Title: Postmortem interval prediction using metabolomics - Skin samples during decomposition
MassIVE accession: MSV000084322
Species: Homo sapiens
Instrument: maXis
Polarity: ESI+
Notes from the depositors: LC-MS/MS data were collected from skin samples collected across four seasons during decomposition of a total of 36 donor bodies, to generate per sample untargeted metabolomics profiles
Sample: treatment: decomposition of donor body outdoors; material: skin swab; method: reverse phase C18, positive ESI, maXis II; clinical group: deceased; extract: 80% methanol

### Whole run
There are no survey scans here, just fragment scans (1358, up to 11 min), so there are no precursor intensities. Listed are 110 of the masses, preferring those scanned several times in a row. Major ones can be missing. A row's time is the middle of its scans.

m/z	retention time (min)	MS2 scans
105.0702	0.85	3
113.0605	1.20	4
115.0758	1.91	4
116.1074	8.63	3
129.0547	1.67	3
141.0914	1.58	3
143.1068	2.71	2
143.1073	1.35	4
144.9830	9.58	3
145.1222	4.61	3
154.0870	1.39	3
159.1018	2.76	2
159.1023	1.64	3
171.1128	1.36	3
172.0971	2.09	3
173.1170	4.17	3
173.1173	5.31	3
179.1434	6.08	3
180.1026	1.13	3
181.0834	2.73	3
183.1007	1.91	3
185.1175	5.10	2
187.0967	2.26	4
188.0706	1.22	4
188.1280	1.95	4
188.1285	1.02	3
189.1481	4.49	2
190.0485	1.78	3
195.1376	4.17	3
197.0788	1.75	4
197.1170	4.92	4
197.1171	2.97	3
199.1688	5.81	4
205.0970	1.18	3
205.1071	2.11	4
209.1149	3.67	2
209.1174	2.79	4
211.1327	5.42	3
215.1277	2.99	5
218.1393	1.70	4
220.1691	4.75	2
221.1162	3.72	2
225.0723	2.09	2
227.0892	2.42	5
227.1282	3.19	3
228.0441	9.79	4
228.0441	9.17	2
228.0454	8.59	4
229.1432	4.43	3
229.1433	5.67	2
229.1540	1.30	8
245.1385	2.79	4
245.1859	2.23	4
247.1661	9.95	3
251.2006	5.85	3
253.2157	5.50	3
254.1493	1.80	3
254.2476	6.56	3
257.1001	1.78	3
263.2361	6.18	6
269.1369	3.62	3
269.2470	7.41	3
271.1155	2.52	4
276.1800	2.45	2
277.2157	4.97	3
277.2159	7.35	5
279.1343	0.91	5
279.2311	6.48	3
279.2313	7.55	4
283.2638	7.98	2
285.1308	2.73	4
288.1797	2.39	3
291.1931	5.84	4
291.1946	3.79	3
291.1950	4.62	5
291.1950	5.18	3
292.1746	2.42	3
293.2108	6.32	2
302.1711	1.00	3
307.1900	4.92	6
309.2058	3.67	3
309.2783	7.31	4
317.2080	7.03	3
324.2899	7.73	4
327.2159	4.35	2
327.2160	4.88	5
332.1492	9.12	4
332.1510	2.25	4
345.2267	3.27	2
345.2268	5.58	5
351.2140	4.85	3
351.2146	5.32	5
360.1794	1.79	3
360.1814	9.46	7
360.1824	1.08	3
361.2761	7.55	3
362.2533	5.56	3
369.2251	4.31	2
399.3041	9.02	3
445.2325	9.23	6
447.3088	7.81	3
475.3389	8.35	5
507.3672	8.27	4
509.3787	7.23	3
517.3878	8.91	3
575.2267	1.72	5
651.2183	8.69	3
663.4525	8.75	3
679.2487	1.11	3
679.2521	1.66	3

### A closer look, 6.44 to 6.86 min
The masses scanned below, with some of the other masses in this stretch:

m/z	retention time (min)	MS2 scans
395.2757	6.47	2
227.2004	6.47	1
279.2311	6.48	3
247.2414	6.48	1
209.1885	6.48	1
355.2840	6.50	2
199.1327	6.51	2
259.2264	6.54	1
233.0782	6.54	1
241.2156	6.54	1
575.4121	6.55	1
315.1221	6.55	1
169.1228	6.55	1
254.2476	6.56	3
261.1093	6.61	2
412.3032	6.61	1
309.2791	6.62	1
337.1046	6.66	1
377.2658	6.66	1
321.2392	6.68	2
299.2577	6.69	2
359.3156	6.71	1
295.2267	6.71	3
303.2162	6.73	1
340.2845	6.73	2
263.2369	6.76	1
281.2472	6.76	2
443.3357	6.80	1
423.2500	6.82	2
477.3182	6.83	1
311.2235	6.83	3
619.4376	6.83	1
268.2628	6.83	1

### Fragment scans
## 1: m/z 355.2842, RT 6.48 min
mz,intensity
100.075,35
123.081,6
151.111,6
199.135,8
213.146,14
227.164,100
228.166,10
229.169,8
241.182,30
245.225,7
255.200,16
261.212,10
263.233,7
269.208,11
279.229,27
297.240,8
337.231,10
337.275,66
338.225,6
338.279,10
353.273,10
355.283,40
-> Ion formula probably C21H39O4+.
Peaks: 123.081 C8H11O+; 151.111 C10H15O+; 199.135 C11H19O3+; 227.164 C13H23O3+; 241.182 C14H25O3+; 245.225 C18H29+; 279.229 C18H31O2+ loss of C3H8O2; 297.240 C18H33O3+ loss of C3H6O; 337.275 C21H37O3+ loss of H2O; 355.283 precursor

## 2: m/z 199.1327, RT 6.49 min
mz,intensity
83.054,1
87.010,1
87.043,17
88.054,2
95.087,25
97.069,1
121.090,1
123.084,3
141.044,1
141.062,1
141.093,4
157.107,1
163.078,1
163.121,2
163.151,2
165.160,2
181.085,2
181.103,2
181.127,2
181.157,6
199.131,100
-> Ion formula probably C11H19O3+.
Peaks: 87.043 C4H7O2+; 95.087 C7H11+; 199.131 precursor

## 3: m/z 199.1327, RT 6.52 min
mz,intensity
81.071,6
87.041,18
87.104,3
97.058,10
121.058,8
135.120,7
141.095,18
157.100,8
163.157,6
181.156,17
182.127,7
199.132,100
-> Losses from the precursor: HCl to 163.157. Fragments with one fitting formula: 163.157 C6H19N4O+, 81.071 C6H9+. Formula: undetermined. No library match.

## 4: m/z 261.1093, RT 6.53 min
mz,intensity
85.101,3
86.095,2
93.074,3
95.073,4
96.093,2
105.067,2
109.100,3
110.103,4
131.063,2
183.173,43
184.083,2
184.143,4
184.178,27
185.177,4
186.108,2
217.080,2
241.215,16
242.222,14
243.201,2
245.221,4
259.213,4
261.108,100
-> Ion formula probably C13H18NaO4+. This ion alone may not settle the call.

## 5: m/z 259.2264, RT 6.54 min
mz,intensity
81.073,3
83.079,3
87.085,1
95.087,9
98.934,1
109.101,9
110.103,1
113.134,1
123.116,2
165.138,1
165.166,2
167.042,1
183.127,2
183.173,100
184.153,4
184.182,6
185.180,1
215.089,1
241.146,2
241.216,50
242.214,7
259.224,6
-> Likely formula C15H30O3 ([M+H]+, ion C15H31O3+). Class: Fatty Acyls.
Peaks: 109.101 C8H13+; 183.173 C12H23O+ loss of C3H8O2; 241.216 C15H29O2+ loss of H2O; 259.224 precursor
Candidates for C15H30O3 [M+H]+, with the chance of each: 3-hydroxypropyl dodecanoate, CCCCCCCCCCCC(=O)OCCCO (8%); 2-hydroxypropyl dodecanoate, CCCCCCCCCCCC(=O)OCC(C)O (8%); none of these (84%)

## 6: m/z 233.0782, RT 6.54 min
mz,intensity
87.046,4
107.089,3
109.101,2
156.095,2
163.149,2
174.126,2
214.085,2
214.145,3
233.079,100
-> Ion formula C11H14NaO4+; adduct and structure open. This ion alone may not settle the call.

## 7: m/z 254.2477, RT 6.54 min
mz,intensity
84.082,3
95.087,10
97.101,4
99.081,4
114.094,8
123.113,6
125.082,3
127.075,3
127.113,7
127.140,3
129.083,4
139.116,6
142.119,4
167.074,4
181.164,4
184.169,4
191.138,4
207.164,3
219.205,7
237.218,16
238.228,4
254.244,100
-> Fragments with one fitting formula: 97.101 C7H13+, 95.087 C7H11+, 84.082 C5H10N+. Possible markers: 84.082 (lysine or pipecolate immonium). Formula: undetermined. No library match.

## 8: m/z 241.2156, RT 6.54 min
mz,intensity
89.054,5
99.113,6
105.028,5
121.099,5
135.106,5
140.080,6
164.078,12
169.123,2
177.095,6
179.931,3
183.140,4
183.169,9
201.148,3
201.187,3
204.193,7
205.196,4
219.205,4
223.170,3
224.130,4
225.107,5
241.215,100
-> Ion formula C15H29O2+; adduct and structure open. This ion alone may not settle the call.

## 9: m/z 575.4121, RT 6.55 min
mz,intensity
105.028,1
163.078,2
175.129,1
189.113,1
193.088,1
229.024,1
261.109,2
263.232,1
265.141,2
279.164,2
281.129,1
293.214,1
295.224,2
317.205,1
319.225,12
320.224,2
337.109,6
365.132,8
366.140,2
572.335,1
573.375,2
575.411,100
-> Ion formula probably C29H60NaO9+. This ion alone may not settle the call.

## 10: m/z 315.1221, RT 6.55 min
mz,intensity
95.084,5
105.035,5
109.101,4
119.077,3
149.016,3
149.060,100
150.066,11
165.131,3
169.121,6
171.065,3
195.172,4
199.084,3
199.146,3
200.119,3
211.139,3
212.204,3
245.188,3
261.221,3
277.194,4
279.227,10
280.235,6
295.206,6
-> Tentatively Diethylene glycol dibenzoate, O=C(OCCOCCOC(=O)c1ccccc1)c1ccccc1 or a related isomer (C18H18O5, [M+H]+).
Peaks: 95.084 C7H11+; 105.035 C7H5O+; 109.101 C8H13+; 149.060 C9H9O2+
Candidates for C18H18O5 [M+H]+, with the chance of each: Diethylene glycol dibenzoate, O=C(OCCOCCOC(=O)c1ccccc1)c1ccccc1 (43%); none of these (57%)

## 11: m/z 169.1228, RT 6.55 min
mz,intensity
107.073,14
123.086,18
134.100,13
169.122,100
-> Ion formula C10H17O2+; adduct and structure open. This scan alone may not settle the call.

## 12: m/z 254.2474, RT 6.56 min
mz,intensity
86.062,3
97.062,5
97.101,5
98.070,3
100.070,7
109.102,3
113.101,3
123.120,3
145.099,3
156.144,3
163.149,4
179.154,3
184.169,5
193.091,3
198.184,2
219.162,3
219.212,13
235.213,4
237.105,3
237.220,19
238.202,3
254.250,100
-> Ion formula probably C16H32NO+.

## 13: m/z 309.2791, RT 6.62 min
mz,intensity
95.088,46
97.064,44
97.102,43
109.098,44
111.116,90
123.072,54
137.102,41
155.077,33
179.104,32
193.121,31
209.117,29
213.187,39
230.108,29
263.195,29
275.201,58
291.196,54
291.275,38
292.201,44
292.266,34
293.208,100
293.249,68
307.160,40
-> Ion formula probably C20H37O2+. This scan alone may not settle the call. Much of the strong signal is not assigned to this ion.

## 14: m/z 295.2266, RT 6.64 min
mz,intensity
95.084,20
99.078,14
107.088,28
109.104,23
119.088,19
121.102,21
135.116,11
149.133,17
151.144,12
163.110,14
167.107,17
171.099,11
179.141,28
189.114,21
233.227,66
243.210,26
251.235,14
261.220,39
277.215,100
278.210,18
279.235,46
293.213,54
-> Ion formula C18H31O3+; adduct and structure open.

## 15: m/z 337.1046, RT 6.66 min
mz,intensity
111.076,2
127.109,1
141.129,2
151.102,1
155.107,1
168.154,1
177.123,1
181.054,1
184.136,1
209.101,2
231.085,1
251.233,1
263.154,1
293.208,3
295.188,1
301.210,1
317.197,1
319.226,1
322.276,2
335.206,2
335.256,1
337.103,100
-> Ion formula probably C18H18NaO5+. This ion alone may not settle the call.

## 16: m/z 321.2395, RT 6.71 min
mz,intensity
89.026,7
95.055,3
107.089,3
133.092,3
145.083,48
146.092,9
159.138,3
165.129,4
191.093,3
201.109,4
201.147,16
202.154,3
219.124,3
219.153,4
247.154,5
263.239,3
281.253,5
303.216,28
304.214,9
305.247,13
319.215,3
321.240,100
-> Ion formula probably C18H34NaO3+. This ion alone may not settle the call.

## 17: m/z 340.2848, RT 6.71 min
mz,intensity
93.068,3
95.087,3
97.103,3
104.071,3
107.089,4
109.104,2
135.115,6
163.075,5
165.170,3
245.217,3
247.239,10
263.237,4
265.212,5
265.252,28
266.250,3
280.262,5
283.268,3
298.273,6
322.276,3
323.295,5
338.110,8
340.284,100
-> Ion formula probably C20H38NO3+.
Peaks: 93.068 C7H9+; 95.087 C7H11+; 97.103 C7H13+; 104.071 C4H10NO2+; 135.115 C10H15+; 163.075 C10H11O2+; 263.237 C18H31O+ loss of C2H7NO2; 265.252 C18H33O+ loss of C2H5NO2; 266.250 C17H32NO+ loss of C3H6O2; 280.262 C18H34NO+ loss of C2H4O2; 298.273 C18H36NO2+ loss of C2H2O; 322.276 C20H36NO2+ loss of H2O; 340.284 precursor

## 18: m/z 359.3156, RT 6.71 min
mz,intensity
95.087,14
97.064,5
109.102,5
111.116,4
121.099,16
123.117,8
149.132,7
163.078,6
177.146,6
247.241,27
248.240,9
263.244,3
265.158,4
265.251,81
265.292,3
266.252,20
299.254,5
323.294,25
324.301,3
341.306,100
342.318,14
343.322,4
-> Likely formula C21H42O4 ([M+H]+, ion C21H43O4+).
Peaks: 95.087 C7H11+; 97.064 C6H9O+; 109.102 C8H13+; 111.116 C8H15+; 123.117 C9H15+; 149.132 C11H17+; 247.241 C18H31+; 265.251 C18H33O+; 323.294 C21H39O2+ loss of 2 H2O; 341.306 C21H41O3+ loss of H2O

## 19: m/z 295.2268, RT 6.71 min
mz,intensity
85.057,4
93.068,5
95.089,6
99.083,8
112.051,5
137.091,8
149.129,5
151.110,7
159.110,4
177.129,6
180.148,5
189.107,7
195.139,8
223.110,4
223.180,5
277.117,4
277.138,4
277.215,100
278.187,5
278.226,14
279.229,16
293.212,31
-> Ion formula C18H31O3+; adduct and structure open.
Peaks: 151.110 C10H15O+; 177.129 C12H17O+; 195.139 C12H19O2+; 277.215 C18H29O2+ loss of H2O

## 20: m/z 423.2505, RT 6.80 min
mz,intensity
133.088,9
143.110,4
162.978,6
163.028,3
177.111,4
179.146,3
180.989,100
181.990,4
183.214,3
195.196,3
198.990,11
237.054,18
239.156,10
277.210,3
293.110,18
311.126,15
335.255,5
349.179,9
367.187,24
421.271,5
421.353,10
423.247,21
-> [M+H]+ of C20H39O7P, probably dibutyl 2-dibutoxyphosphorylbutanedioate, CCCCOC(=O)CC(C(=O)OCCCC)P(=O)(OCCCC)OCCCC. This scan alone may not settle the call.
Peaks: 162.978 C4H4O5P+; 177.111 C8H17O4+; 180.989 C4H6O6P+; 237.054 C8H14O6P+; 311.126 C12H24O7P+; 349.179 C16H30O6P+ loss of C4H10O; 367.187 C16H32O7P+ loss of C4H8; 423.247 precursor
Candidates for C20H39O7P [M+H]+, with the chance of each: dibutyl 2-dibutoxyphosphorylbutanedioate, CCCCOC(=O)CC(C(=O)OCCCC)P(=O)(OCCCC)OCCCC (71%); none of these (29%)

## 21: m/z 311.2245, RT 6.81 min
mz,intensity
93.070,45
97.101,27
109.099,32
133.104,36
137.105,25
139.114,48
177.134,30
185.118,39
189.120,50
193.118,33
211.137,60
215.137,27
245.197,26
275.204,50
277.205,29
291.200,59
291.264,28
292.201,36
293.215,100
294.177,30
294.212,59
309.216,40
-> Ion formula probably C18H31O4+. This scan alone may not settle the call.

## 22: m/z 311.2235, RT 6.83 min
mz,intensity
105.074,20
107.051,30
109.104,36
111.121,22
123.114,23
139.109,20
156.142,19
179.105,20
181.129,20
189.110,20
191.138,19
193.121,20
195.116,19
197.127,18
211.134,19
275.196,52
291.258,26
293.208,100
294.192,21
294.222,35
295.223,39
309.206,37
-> Ion formula probably C18H31O4+. This scan alone may not settle the call.

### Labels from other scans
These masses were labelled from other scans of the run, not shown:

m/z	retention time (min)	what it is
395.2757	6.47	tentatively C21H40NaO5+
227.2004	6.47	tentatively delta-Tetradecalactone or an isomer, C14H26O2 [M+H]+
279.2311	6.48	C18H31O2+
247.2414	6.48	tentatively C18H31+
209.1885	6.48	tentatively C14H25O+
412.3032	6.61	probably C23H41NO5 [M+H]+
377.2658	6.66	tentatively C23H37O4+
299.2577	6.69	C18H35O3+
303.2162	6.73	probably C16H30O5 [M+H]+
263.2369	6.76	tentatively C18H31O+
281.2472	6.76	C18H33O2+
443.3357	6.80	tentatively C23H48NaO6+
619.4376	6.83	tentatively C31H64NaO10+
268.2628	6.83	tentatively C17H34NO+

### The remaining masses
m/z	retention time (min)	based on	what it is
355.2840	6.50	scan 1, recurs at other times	tentatively C21H39O4+ (perhaps background, or a peak's tail)
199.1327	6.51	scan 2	tentatively C11H19O3+
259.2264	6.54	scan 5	probably C15H30O3 [M+H]+
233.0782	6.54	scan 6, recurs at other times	probably C11H14NaO4+ (perhaps background, or a peak's tail)
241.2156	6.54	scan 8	probably C15H29O2+
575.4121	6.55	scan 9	tentatively C29H60NaO9+
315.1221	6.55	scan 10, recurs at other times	tentatively Diethylene glycol dibenzoate or an isomer, C18H18O5 [M+H]+, usually a lab contaminant (perhaps background, or a peak's tail)
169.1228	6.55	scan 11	probably C10H17O2+
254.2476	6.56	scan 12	tentatively C16H32NO+
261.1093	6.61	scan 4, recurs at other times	tentatively C13H18NaO4+ (perhaps background, or a peak's tail)
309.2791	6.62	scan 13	tentatively C20H37O2+ (the spectrum may be mixed)
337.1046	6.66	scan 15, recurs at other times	tentatively C18H18NaO5+ (perhaps background, or a peak's tail)
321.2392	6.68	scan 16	tentatively C18H34NaO3+
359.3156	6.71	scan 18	probably C21H42O4 [M+H]+
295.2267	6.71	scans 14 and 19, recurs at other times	probably C18H31O3+ (perhaps background, or a peak's tail)
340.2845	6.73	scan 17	tentatively C20H38NO3+
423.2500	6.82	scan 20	likely dibutyl 2-dibutoxyphosphorylbutanedioate, C20H39O7P [M+H]+, usually a lab contaminant
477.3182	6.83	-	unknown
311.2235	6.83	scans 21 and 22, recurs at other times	tentatively C18H31O4+ (perhaps background, or a peak's tail)